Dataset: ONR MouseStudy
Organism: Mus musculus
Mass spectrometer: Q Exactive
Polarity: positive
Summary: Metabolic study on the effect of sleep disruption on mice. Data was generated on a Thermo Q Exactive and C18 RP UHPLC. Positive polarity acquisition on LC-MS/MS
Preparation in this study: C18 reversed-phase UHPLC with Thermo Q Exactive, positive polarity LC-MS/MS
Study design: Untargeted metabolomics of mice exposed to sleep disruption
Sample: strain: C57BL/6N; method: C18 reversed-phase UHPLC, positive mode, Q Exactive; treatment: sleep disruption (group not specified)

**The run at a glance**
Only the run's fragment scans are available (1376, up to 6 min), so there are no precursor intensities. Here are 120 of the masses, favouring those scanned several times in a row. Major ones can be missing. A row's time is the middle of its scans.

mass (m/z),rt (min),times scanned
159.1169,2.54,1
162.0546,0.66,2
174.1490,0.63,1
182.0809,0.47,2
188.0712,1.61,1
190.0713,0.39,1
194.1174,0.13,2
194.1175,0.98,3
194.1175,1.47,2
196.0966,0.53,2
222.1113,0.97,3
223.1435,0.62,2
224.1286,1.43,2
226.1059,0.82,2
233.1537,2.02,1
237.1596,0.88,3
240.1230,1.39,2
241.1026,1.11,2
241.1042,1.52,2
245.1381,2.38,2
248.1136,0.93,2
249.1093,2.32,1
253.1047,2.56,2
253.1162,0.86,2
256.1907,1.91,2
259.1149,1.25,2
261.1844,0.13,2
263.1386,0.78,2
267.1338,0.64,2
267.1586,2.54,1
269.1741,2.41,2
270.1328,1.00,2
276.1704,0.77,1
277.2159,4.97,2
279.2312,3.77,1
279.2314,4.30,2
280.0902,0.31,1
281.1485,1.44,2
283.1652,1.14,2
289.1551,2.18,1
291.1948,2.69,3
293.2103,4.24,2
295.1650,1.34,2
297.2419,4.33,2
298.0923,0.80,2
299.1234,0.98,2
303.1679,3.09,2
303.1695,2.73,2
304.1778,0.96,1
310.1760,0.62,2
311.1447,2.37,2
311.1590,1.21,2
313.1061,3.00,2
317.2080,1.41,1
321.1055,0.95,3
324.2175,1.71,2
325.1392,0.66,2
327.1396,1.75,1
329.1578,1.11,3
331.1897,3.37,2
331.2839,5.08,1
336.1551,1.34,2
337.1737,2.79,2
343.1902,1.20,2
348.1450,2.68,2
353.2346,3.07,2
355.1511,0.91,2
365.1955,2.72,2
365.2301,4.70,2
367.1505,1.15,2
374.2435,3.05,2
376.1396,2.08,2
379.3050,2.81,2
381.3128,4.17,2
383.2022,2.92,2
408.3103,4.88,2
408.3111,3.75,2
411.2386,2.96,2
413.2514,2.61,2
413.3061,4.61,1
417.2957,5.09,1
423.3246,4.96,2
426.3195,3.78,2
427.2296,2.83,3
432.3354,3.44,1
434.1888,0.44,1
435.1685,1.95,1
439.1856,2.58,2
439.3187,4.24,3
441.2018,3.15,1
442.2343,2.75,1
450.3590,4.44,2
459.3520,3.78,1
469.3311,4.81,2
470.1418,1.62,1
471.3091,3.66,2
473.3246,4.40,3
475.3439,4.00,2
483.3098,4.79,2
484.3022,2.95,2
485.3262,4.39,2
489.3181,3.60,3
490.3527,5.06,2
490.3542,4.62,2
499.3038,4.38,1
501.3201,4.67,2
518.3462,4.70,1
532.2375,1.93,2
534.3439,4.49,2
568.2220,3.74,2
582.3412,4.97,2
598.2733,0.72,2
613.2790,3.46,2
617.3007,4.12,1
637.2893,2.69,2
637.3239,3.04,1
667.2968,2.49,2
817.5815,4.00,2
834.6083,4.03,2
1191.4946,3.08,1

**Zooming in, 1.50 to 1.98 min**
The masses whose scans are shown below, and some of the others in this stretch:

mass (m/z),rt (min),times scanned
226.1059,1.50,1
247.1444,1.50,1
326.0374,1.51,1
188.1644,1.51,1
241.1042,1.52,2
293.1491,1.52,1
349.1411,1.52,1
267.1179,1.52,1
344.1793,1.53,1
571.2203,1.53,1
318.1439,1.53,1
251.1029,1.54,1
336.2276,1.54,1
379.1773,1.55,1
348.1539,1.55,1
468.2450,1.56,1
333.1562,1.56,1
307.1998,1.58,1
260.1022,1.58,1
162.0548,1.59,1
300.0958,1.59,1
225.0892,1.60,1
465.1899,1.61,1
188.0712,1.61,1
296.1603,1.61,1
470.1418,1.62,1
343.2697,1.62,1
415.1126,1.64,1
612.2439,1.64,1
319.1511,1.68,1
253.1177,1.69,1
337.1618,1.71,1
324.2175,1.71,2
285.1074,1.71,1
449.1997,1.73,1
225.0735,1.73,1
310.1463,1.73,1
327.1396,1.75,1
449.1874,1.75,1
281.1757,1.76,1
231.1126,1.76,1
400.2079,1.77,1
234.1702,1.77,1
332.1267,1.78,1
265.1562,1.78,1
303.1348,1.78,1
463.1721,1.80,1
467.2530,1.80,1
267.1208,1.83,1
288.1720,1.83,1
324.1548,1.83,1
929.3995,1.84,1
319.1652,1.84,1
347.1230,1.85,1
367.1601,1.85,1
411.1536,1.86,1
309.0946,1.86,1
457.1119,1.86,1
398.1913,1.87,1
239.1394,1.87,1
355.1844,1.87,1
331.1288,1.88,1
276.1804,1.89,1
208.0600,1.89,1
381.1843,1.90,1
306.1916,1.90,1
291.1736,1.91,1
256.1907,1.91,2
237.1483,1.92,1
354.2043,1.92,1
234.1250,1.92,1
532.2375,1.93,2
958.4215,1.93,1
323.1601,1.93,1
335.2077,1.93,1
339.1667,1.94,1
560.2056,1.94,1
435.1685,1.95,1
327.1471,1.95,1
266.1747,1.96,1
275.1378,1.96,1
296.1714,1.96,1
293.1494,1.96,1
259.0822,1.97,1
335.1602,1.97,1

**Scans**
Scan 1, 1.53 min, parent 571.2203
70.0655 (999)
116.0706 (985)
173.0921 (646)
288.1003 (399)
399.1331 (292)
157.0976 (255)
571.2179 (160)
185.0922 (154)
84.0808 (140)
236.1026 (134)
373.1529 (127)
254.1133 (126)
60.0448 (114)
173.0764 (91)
Low-mass fragments fit 116.0706 C5H10NO2+, 84.0808 C5H10N+, 70.0655 C4H8N+, 60.0448 C2H6NO+. Commonly read as 70.0655 (proline immonium), though other structures fit. No confident formula. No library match.

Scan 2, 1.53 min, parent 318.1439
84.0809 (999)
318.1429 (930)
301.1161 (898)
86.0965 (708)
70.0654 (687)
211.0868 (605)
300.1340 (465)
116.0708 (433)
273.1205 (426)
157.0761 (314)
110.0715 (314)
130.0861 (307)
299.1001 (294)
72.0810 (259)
Neutral losses: H2O to 300.1340. Low-mass fragments fit 157.0761 C10H9N2+, 116.0708 C5H10NO2+, 86.0965 C5H12N+, 84.0809 C5H10N+, 72.0810 C4H10N+, 70.0654 C4H8N+. Commonly read as 86.0965 (leucine or isoleucine immonium), 84.0809 (lysine or pipecolate immonium), 70.0654 (proline immonium), though other structures fit. No confident formula. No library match.

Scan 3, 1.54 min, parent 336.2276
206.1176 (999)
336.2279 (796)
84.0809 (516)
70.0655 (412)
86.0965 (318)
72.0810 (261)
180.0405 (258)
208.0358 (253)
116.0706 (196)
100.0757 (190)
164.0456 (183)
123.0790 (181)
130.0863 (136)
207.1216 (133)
C18H30N3O3+; most likely C18H29N3O3 as [M+H]+. No structure assigned. Confidence 0.71.
Peaks: 336.2279 = C18H30N3O3+ (precursor); 206.1176 = C12H16NO2+; 180.0405 = C7H6N3O3+; 164.0456 = C7H6N3O2+; 130.0863 = C6H12NO2+; 123.0790 = C6H9N3+•; 116.0706 = C5H10NO2+; 100.0757 = C5H10NO+; 86.0965 = C5H12N+; 84.0809 = C5H10N+; 72.0810 = C4H10N+; 70.0655 = C4H8N+
Structure candidates for C18H29N3O3 [M+H]+, most likely first: CC(=O)NCCCCNCCCNC(=O)CCc1ccc(O)cc1 (in silico) (0.15); CC(=O)NCCCNCCCCNC(=O)CCc1ccc(O)cc1 (in silico) (0.03); other (0.82)

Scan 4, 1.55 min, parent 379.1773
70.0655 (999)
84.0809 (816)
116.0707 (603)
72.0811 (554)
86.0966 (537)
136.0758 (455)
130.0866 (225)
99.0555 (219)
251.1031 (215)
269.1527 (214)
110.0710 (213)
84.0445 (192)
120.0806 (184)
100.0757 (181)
Low-mass fragments fit 130.0866 C6H12NO2+, 120.0806 C8H10N+, 116.0707 C5H10NO2+, 99.0555 C4H7N2O+, 86.0966 C5H12N+, 84.0809 C5H10N+, 84.0445 C4H6NO+, 72.0811 C4H10N+, 70.0655 C4H8N+. Commonly read as 120.0806 (phenylalanine immonium), 86.0966 (leucine or isoleucine immonium), 84.0809 (lysine or pipecolate immonium), though other structures fit. Formula candidates: C19H28N2O4P+, score 0.27. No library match.

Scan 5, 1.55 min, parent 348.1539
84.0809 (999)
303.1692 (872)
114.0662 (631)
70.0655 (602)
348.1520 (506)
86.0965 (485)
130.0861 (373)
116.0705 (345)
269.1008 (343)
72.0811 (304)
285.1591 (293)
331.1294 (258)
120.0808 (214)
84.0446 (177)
Tentative composition C15H23N3NaO5+. This ion alone may not settle the call. Confidence 0.83.
Peaks: 348.1520 = C15H23N3NaO5+ (precursor); 130.0861 = C6H12NO2+; 120.0808 = C8H10N+; 116.0705 = C5H10NO2+; 114.0662 = C4H8N3O+; 86.0965 = C5H12N+; 84.0809 = C5H10N+; 84.0446 = C4H6NO+; 72.0811 = C4H10N+; 70.0655 = C4H8N+

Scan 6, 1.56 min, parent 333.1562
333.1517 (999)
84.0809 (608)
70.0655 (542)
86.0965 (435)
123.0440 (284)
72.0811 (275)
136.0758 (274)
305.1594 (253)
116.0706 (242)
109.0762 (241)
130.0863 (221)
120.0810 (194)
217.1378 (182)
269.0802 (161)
Low-mass fragments fit 120.0810 C8H10N+, 116.0706 C5H10NO2+, 109.0762 C6H9N2+, 86.0965 C5H12N+, 84.0809 C5H10N+, 72.0811 C4H10N+, 70.0655 C4H8N+. Commonly read as 120.0810 (phenylalanine immonium), 86.0965 (leucine or isoleucine immonium), 84.0809 (lysine or pipecolate immonium), though other structures fit. Formula candidates: C16H21N4O4+, score 0.10. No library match.

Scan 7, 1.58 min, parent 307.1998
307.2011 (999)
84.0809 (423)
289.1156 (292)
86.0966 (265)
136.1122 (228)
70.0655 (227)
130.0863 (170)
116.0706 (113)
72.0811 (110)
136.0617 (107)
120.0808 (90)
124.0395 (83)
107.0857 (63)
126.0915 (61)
Tentative composition C17H27N2O3+. Confidence 0.68.
Peaks: 307.2011 = C17H27N2O3+ (precursor); 136.1122 = C9H14N+; 130.0863 = C6H12NO2+; 126.0915 = C7H12NO+; 124.0395 = C6H6NO2+; 120.0808 = C8H10N+; 116.0706 = C5H10NO2+; 107.0857 = C8H11+; 86.0966 = C5H12N+; 84.0809 = C5H10N+; 72.0811 = C4H10N+; 70.0655 = C4H8N+

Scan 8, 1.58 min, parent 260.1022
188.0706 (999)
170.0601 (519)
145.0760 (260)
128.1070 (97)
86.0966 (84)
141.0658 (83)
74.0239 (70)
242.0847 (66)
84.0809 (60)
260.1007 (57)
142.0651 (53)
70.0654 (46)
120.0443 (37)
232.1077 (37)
Tentative composition C13H14N3O3+. This scan alone may not settle the call. Confidence 0.81.
Peaks: 260.1007 = C13H14N3O3+ (precursor); 188.0706 = C11H10NO2+ loss of C2H4N2O; 170.0601 = C11H8NO+ loss of C2H6N2O2; 145.0760 = C9H9N2+; 142.0651 = C10H8N+; 141.0658 = C6H9N2O2+; 84.0809 = C5H10N+; 74.0239 = C2H4NO2+; 70.0654 = C4H8N+

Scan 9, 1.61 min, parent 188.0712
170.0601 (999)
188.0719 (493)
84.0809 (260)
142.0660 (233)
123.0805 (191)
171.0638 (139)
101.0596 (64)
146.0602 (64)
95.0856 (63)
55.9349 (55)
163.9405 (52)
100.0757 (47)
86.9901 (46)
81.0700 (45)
Ion formula C11H10NO2+; adduct and structure open. Possibly formed in the source. Confidence 1.00.
Peaks: 188.0719 = C11H10NO2+ (precursor); 170.0601 = C11H8NO+ loss of H2O; 146.0602 = C9H8NO+ loss of C2H2O; 142.0660 = C10H8N+ loss of CH2O2

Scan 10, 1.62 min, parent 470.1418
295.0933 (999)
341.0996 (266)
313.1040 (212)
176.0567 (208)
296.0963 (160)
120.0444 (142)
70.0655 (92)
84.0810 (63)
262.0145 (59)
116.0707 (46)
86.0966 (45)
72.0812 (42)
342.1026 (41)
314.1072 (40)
C20H20N7O7+; most likely C20H19N7O7 as [M+H]+. No structure assigned. Confidence 0.99. Class: Carboxylic acids and derivatives.
Peaks: 341.0996 = C15H13N6O4+; 176.0567 = C7H6N5O+; 120.0444 = C7H6NO+; 116.0707 = C5H10NO2+; 86.0966 = C5H12N+; 84.0810 = C5H10N+; 72.0812 = C4H10N+; 70.0655 = C4H8N+
Structure candidates for C20H19N7O7 [M+H]+, most likely first: N=c1nc(O)c2nc(CN(C=O)c3ccc(C(=O)NC(CCC(=O)O)C(=O)O)cc3)cnc2[nH]1 (0.45); other (0.55)

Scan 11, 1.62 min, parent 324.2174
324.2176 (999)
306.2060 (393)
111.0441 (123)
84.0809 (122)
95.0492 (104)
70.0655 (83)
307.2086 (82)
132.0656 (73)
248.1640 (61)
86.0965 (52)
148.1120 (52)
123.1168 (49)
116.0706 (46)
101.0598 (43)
Tentative composition C18H30NO4+. Confidence 0.77.
Peaks: 324.2176 = C18H30NO4+ (precursor); 306.2060 = C18H28NO3+ loss of H2O; 248.1640 = C15H22NO2+ loss of C3H8O2; 148.1120 = C10H14N+; 132.0656 = C5H10NO3+; 123.1168 = C9H15+; 116.0706 = C5H10NO2+; 111.0441 = C6H7O2+; 101.0598 = C5H9O2+; 95.0492 = C6H7O+; 86.0965 = C5H12N+; 84.0809 = C5H10N+; 70.0655 = C4H8N+

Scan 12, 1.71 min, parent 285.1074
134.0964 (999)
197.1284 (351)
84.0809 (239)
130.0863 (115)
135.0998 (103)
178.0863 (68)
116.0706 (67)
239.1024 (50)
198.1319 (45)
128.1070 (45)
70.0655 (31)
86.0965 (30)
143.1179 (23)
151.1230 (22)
Best formula C12H16N2O6 as [M+H]+; not identified further.
Peaks: 239.1024 = C11H15N2O4+ loss of CH2O2; 197.1284 = C10H17N2O2+ loss of C2O4; 178.0863 = C10H12NO2+; 134.0964 = C9H12N+; 130.0863 = C6H12NO2+; 128.1070 = C7H14NO+; 116.0706 = C5H10NO2+; 84.0809 = C5H10N+

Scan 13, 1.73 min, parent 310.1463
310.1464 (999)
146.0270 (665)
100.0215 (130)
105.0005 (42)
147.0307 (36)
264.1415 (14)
Formula only (level 4): C16H23NO3S, [M+H]+.
Peaks: 310.1464 = C16H24NO3S+ (precursor); 146.0270 = C5H8NO2S+; 105.0005 = C3H5O2S+; 100.0215 = C4H6NS+

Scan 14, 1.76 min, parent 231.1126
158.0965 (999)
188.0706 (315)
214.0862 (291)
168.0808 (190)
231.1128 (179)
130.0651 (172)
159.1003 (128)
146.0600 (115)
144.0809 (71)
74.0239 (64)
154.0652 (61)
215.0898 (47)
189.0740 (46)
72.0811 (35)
Level 2: Tetrahydroharman-3-carboxylic acid | C13H14N2O2 | [M+H]+ | CC1NC(C(=O)O)Cc2c1[nH]c1ccccc21 A positional isomer or stereoisomer could give the same spectrum. Compound class: Alkaloids and derivatives / Harmala alkaloids.
Peaks: 231.1128 = C13H15N2O2+ (precursor); 214.0862 = C13H12NO2+ loss of NH3; 188.0706 = C11H10NO2+ loss of C2H5N; 168.0808 = C12H10N+ loss of CH5NO2; 158.0965 = C11H12N+ loss of C2H3NO2; 154.0652 = C11H8N+ loss of C2H7NO2; 146.0600 = C9H8NO+ loss of C4H7NO; 144.0809 = C10H10N+ loss of C3H5NO2; 130.0651 = C9H8N+ indolylmethyl (quinolinium); 74.0239 = C2H4NO2+

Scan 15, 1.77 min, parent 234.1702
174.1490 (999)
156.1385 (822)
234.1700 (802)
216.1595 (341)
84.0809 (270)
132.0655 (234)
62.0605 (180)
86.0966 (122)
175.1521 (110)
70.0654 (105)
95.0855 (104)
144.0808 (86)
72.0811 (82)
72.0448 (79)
Ion formula C11H24NO4+; adduct and structure open. Confidence 0.99.
Peaks: 234.1700 = C11H24NO4+ (precursor); 216.1595 = C11H22NO3+ loss of H2O; 174.1490 = C9H20NO2+ loss of C2H4O2; 156.1385 = C9H18NO+ loss of C2H6O3; 132.0655 = C5H10NO3+; 95.0855 = C7H11+; 86.0966 = C5H12N+; 84.0809 = C5H10N+; 72.0811 = C4H10N+; 72.0448 = C3H6NO+; 70.0654 = C4H8N+; 62.0605 = C2H8NO+

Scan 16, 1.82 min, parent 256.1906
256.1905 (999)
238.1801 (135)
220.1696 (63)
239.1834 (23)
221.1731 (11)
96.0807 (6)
C14H26NO3+; most likely C14H25NO3 as [M+H]+. No structure assigned. Confidence 0.89.
Peaks: 256.1905 = C14H26NO3+ (precursor); 238.1801 = C14H24NO2+ loss of H2O; 220.1696 = C14H22NO+ loss of 2 H2O; 96.0807 = C6H10N+

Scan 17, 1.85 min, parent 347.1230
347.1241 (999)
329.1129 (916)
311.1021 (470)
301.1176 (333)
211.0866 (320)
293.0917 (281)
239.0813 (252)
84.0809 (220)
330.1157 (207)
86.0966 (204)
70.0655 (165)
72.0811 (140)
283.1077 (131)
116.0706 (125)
C17H19N2O6+; most likely C17H18N2O6 as [M+H]+. No structure assigned. Confidence 0.85.
Peaks: 347.1241 = C17H19N2O6+ (precursor); 329.1129 = C17H17N2O5+ loss of H2O; 311.1021 = C17H15N2O4+ loss of 2 H2O; 301.1176 = C16H17N2O4+ loss of CH2O2; 293.0917 = C17H13N2O3+ loss of 3 H2O; 283.1077 = C16H15N2O3+ loss of CH2O2 + H2O; 239.0813 = C14H11N2O2+; 211.0866 = C13H11N2O+; 116.0706 = C5H10NO2+; 86.0966 = C5H12N+; 84.0809 = C5H10N+; 72.0811 = C4H10N+; 70.0655 = C4H8N+
Structure candidates for C17H18N2O6 [M+H]+, most likely first: O=C(O)c1cc2c([nH]c3ccccc32)c(C(O)CC(O)C(O)CO)n1 (in silico) (0.18); other (0.82)

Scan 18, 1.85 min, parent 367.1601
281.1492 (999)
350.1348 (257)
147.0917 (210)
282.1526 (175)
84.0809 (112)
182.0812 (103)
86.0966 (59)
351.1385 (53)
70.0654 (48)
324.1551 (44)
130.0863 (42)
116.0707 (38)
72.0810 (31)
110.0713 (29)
Tentative composition C16H23N4O6+. This scan alone may not settle the call. Confidence 0.71.
Peaks: 350.1348 = C16H20N3O6+ loss of NH3; 324.1551 = C15H22N3O5+ loss of HNCO; 281.1492 = C14H21N2O4+ loss of C2H2N2O2; 182.0812 = C9H12NO3+; 147.0917 = C9H11N2+; 130.0863 = C6H12NO2+; 86.0966 = C5H12N+; 84.0809 = C5H10N+; 70.0654 = C4H8N+

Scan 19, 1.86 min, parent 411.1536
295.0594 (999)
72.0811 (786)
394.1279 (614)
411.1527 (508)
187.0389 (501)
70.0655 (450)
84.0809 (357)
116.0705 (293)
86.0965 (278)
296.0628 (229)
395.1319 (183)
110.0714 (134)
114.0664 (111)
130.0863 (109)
Neutral losses: NH3 to 394.1279. Low-mass fragments fit 116.0705 C5H10NO2+, 86.0965 C5H12N+, 84.0809 C5H10N+, 72.0811 C4H10N+, 70.0655 C4H8N+. Commonly read as 86.0965 (leucine or isoleucine immonium), 84.0809 (lysine or pipecolate immonium), 70.0655 (proline immonium), though other structures fit. Formula candidates: C14H27N4O8S+, score 0.48. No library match.

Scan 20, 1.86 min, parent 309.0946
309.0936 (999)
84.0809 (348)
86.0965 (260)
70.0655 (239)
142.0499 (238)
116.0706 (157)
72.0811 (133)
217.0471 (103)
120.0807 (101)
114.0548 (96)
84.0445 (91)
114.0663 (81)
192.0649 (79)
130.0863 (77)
Low-mass fragments fit 142.0499 C6H8NO3+, 120.0807 C8H10N+, 116.0706 C5H10NO2+, 114.0548 C5H8NO2+, 86.0965 C5H12N+, 84.0809 C5H10N+, 84.0445 C4H6NO+, 72.0811 C4H10N+, 70.0655 C4H8N+. Commonly read as 120.0807 (phenylalanine immonium), 86.0965 (leucine or isoleucine immonium), 84.0809 (lysine or pipecolate immonium), though other structures fit. No confident formula. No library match.

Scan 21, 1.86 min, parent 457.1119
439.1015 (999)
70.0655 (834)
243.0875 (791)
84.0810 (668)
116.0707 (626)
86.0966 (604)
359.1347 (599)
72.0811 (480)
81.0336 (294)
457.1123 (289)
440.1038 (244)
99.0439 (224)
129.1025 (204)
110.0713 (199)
C17H21N4O9P, [M+H]+: flavin mononucleotide or an isomer (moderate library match). Cc1cc2nc3c(=O)[nH]c(=O)nc-3n(CC(O)C(O)C(O)COP(=O)(O)O)c2cc1C. Class: Nucleosides, nucleotides, and analogues > Flavin nucleotides.
Peaks: 457.1123 = C17H22N4O9P+ (precursor); 439.1015 = C17H20N4O8P+ loss of H2O; 359.1347 = C17H19N4O5+ loss of H3PO4; 116.0707 = C5H10NO2+; 99.0439 = C5H7O2+; 84.0810 = C5H10N+; 81.0336 = C5H5O+; 72.0811 = C4H10N+; 70.0655 = C4H8N+

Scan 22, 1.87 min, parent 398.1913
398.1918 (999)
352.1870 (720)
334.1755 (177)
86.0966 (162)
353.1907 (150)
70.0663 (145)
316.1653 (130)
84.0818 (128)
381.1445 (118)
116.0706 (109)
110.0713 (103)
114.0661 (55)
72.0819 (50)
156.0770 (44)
Tentative composition C18H28N3O7+. Confidence 0.72.
Peaks: 398.1918 = C18H28N3O7+ (precursor); 352.1870 = C17H26N3O5+ loss of CH2O2; 334.1755 = C17H24N3O4+ loss of CH2O2 + H2O; 316.1653 = C17H22N3O3+; 156.0770 = C6H10N3O2+; 116.0706 = C5H10NO2+; 114.0661 = C4H8N3O+; 110.0713 = C5H8N3+; 86.0966 = C5H12N+; 84.0818 = C5H10N+

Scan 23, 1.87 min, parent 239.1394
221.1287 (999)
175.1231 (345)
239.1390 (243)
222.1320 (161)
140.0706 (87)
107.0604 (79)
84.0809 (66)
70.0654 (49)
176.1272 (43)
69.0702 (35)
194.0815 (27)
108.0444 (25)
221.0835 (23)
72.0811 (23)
C12H19N2O3+; most likely C12H18N2O3 as [M+H]+. No structure assigned. Confidence 0.82. Class: Carboxylic acids and derivatives.
Peaks: 239.1390 = C12H19N2O3+ (precursor); 221.1287 = C12H17N2O2+ loss of H2O; 175.1231 = C11H15N2+ loss of CH2O2 + H2O; 140.0706 = C7H10NO2+ loss of C5H9NO; 107.0604 = C6H7N2+; 84.0809 = C5H10N+; 70.0654 = C4H8N+

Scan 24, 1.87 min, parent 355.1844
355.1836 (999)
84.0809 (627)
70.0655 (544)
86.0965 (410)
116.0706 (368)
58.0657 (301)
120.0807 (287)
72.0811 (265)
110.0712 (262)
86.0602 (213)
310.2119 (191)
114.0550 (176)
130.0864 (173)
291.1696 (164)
Neutral losses: CH2O2 + H2O to 291.1696. Formula candidates: C17H27N2O6+, score 0.50. Top candidate: [M+H]+ of C17H26N2O6. Assuming C17H27N2O6+: fragment formulas: 291.1696 C16H23N2O3+, 130.0864 C6H12NO2+, 120.0807 C8H10N+, 116.0706 C5H10NO2+, 114.0550 C5H8NO2+, 86.0965 C5H12N+, 86.0602 C4H8NO+, 84.0809 C5H10N+, 72.0811 C4H10N+, 70.0655 C4H8N+, 58.0657 C3H8N+. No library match.

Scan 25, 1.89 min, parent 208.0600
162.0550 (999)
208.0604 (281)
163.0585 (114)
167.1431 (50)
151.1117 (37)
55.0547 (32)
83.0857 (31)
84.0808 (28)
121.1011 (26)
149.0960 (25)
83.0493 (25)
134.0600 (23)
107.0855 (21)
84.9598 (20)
C10H10NO4+; most likely C10H9NO4 as [M+H]+. No structure assigned. Confidence 0.88.
Peaks: 208.0604 = C10H10NO4+ (precursor); 162.0550 = C9H8NO2+ loss of CH2O2

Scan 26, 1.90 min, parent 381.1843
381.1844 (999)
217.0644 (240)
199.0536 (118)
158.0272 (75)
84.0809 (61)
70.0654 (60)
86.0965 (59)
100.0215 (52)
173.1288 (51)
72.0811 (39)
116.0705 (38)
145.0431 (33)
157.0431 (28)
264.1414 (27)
Low-mass fragments fit 116.0705 C5H10NO2+, 86.0965 C5H12N+, 84.0809 C5H10N+, 72.0811 C4H10N+, 70.0654 C4H8N+. Commonly read as 86.0965 (leucine or isoleucine immonium), 84.0809 (lysine or pipecolate immonium), 70.0654 (proline immonium), though other structures fit. Formula candidates: C19H29N2O4S+, score 0.26. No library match.

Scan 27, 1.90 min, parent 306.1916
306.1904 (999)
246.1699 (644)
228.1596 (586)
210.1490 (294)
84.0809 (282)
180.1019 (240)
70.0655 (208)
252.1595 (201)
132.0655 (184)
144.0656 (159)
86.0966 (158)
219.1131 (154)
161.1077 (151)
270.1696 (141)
C14H28NO6+; most likely C14H27NO6 as [M+H]+. No structure assigned. Confidence 0.88.
Peaks: 306.1904 = C14H28NO6+ (precursor); 270.1696 = C14H24NO4+ loss of 2 H2O; 252.1595 = C14H22NO3+ loss of 3 H2O; 246.1699 = C12H24NO4+ loss of C2H4O2; 228.1596 = C12H22NO3+ loss of C2H6O3; 210.1490 = C12H20NO2+; 144.0656 = C6H10NO3+; 132.0655 = C5H10NO3+; 86.0966 = C5H12N+; 84.0809 = C5H10N+; 70.0655 = C4H8N+

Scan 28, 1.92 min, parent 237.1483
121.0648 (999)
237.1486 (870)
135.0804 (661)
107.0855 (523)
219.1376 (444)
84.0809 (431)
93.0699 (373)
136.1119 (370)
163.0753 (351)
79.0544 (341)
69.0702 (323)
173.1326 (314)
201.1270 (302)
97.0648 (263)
Neutral losses: H2O to 219.1376, 2 H2O to 201.1270, CH2O2 + H2O to 173.1326. Low-mass fragments fit 173.1326 C13H17+, 107.0855 C8H11+, 93.0699 C7H9+, 84.0809 C5H10N+, 79.0544 C6H7+, 69.0702 C5H9+. Commonly read as 84.0809 (lysine or pipecolate immonium), though other structures fit. No confident formula. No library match.

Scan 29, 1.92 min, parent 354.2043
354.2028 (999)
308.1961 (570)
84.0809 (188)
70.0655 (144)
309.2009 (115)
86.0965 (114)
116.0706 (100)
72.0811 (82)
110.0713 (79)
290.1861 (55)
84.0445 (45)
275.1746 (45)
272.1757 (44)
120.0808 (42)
Low-mass fragments fit 120.0808 C8H10N+, 116.0706 C5H10NO2+, 86.0965 C5H12N+, 84.0809 C5H10N+, 84.0445 C4H6NO+, 72.0811 C4H10N+, 70.0655 C4H8N+. Commonly read as 86.0965 (leucine or isoleucine immonium), 84.0809 (lysine or pipecolate immonium), 70.0655 (proline immonium), though other structures fit. Formula candidates: C17H28N3O5+, score 0.26. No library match.

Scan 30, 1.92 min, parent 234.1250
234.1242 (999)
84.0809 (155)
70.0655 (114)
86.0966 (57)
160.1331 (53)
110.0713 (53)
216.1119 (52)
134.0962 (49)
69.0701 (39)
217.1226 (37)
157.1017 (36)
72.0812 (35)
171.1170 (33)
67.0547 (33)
Tentative composition C12H16N3O2+. This scan alone may not settle the call. Confidence 0.58.
Peaks: 234.1242 = C12H16N3O2+ (precursor); 216.1119 = C12H14N3O+ loss of H2O; 134.0962 = C9H12N+; 110.0713 = C5H8N3+; 86.0966 = C5H12N+; 84.0809 = C5H10N+; 72.0812 = C4H10N+; 70.0655 = C4H8N+; 69.0701 = C5H9+; 67.0547 = C5H7+

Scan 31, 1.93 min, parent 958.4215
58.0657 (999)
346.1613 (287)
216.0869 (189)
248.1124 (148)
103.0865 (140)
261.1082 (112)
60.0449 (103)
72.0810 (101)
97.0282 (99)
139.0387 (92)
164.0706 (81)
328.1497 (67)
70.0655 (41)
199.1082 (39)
Low-mass fragments fit 103.0865 C4H11N2O+, 72.0810 C4H10N+, 60.0449 C2H6NO+, 58.0657 C3H8N+. No confident formula. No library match.

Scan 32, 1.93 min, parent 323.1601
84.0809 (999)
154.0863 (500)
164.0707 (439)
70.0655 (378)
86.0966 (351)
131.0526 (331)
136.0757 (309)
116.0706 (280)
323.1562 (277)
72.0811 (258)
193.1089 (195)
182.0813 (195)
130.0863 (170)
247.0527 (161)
Tentative composition C16H23N2O5+. This scan alone may not settle the call. Confidence 0.58.
Peaks: 323.1562 = C16H23N2O5+ (precursor); 193.1089 = C11H15NO2+•; 182.0813 = C9H12NO3+; 164.0707 = C9H10NO2+; 154.0863 = C8H12NO2+; 136.0757 = C8H10NO+; 130.0863 = C6H12NO2+; 116.0706 = C5H10NO2+; 86.0966 = C5H12N+; 84.0809 = C5H10N+; 72.0811 = C4H10N+; 70.0655 = C4H8N+

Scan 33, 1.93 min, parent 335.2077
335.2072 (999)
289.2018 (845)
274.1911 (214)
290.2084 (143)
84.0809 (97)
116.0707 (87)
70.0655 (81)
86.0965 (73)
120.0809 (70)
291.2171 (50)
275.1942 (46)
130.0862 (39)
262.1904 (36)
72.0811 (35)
Tentative composition C17H27N4O3+. This scan alone may not settle the call. Confidence 0.80.
Peaks: 335.2072 = C17H27N4O3+ (precursor); 291.2171 = C16H27N4O+ loss of CO2; 290.2084 = C16H26N4O+•; 289.2018 = C16H25N4O+ loss of CH2O2; 274.1911 = C16H24N3O+ loss of CH3NO2; 262.1904 = C15H24N3O+ loss of C2H3NO2; 130.0862 = C6H12NO2+; 120.0809 = C8H10N+; 116.0707 = C5H10NO2+; 86.0965 = C5H12N+; 84.0809 = C5H10N+; 72.0811 = C4H10N+; 70.0655 = C4H8N+

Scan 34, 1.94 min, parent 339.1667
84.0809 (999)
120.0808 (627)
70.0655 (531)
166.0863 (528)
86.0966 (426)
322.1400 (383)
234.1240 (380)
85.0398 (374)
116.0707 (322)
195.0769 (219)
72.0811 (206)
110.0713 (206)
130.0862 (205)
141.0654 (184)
Neutral losses: NH3 to 322.1400. Formula candidates: C15H23N4O5+, score 0.66. Top candidate: [M+H]+ of C15H22N4O5. Assuming C15H23N4O5+: assigned product ions: 322.1400 C15H20N3O5+, 234.1240 C12H16N3O2+, 195.0769 C9H11N2O3+, 166.0863 C9H12NO2+, 141.0654 C6H9N2O2+, 130.0862 C6H12NO2+, 120.0808 C8H10N+, 116.0707 C5H10NO2+, 110.0713 C5H8N3+, 86.0966 C5H12N+, 85.0398 C3H5N2O+, 84.0809 C5H10N+, 72.0811 C4H10N+, 70.0655 C4H8N+. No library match.

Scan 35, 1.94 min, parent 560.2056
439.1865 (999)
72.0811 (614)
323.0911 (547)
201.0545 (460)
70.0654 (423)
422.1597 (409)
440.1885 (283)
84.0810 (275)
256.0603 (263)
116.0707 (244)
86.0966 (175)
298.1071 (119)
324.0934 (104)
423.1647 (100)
Tentative composition C25H35N3NaO8S+. This ion alone may not settle the call. Confidence 0.73.
Peaks: 116.0707 = C5H10NO2+; 86.0966 = C5H12N+; 84.0810 = C5H10N+; 72.0811 = C4H10N+; 70.0654 = C4H8N+

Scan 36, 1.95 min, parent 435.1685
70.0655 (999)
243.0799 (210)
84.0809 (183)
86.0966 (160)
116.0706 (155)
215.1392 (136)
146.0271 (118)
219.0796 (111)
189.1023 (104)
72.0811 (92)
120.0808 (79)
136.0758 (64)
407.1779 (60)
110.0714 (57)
Low-mass fragments fit 120.0808 C8H10N+, 116.0706 C5H10NO2+, 86.0966 C5H12N+, 84.0809 C5H10N+, 72.0811 C4H10N+, 70.0655 C4H8N+. Commonly read as 86.0966 (leucine or isoleucine immonium), 84.0809 (lysine or pipecolate immonium), 70.0655 (proline immonium), though other structures fit. Formula candidates: C20H27N4O5S+, score 0.36; C28H23N2O3+, score 0.14. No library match.

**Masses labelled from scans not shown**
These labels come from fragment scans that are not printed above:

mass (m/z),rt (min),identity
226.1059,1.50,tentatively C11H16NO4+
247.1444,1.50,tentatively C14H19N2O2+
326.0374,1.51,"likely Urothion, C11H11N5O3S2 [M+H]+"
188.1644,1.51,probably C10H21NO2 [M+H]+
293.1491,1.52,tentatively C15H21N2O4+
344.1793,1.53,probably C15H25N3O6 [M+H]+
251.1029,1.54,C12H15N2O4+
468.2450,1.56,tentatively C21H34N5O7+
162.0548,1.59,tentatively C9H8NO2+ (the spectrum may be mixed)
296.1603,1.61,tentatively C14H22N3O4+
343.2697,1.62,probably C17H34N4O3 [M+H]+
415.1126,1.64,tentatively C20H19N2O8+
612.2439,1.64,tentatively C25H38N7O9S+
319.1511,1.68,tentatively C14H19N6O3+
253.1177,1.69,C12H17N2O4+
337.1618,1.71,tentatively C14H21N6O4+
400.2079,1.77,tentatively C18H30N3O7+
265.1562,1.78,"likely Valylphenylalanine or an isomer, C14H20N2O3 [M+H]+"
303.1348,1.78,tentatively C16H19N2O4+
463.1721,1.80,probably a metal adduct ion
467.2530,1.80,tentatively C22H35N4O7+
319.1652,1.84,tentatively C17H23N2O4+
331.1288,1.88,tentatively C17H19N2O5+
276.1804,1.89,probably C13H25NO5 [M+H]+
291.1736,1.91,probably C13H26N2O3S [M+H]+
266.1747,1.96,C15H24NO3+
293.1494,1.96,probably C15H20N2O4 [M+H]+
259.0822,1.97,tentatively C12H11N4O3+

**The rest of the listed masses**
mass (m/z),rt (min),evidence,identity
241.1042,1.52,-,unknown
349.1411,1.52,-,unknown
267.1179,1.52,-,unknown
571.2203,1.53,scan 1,unknown
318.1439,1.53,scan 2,unknown
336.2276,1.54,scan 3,probably C18H29N3O3 [M+H]+
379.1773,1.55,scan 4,unknown
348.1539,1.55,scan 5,tentatively C15H23N3NaO5+
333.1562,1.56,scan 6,unknown
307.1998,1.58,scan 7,tentatively C17H27N2O3+
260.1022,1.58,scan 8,tentatively C13H14N3O3+
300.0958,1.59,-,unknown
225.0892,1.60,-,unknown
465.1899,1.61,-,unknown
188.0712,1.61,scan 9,C11H10NO2+
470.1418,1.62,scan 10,probably C20H19N7O7 [M+H]+
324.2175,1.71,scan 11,tentatively C18H30NO4+
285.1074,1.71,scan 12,probably C12H16N2O6 [M+H]+
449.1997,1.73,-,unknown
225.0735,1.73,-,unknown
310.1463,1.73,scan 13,probably C16H23NO3S [M+H]+
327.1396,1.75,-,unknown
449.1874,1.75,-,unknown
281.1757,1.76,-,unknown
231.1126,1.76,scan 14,"putatively Tetrahydroharman-3-carboxylic acid, C13H14N2O2 [M+H]+"
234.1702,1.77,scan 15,C11H24NO4+
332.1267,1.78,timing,probably [M+Na]+ of the molecule that gives 310.1463 (C16H23NO3S)
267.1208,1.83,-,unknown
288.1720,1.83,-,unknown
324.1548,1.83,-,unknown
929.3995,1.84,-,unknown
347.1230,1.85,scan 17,probably C17H18N2O6 [M+H]+
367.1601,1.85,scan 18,tentatively C16H23N4O6+
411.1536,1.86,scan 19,unknown
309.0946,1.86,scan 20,unknown
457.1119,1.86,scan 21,"tentatively flavin mononucleotide or an isomer, C17H21N4O9P [M+H]+"
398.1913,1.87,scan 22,tentatively C18H28N3O7+
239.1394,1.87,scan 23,probably C12H18N2O3 [M+H]+
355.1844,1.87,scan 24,unknown
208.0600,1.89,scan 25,probably C10H9NO4 [M+H]+
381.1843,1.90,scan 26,unknown
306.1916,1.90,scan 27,probably C14H27NO6 [M+H]+
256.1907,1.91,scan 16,probably C14H25NO3 [M+H]+
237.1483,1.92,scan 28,unknown
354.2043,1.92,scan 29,unknown
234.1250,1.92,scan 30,tentatively C12H16N3O2+
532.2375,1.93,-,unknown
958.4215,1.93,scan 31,unknown
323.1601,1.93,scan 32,tentatively C16H23N2O5+
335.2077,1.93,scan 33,tentatively C17H27N4O3+
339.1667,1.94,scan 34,unknown
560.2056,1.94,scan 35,tentatively C25H35N3NaO8S+
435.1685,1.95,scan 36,unknown
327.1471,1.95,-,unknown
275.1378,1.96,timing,probably [M+H-H2O]+ of the molecule that gives 293.1494 (C15H20N2O4)
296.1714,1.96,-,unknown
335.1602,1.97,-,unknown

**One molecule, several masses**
- At 1.73 min, 2 masses probably come from one molecule, C16H23NO3S: 310.1463 [M+H]+ and 332.1267 [M+Na]+.
- At 1.96 min, 2 masses probably come from one molecule, C15H20N2O4: 293.1494 [M+H]+ and 275.1378 [M+H-H2O]+.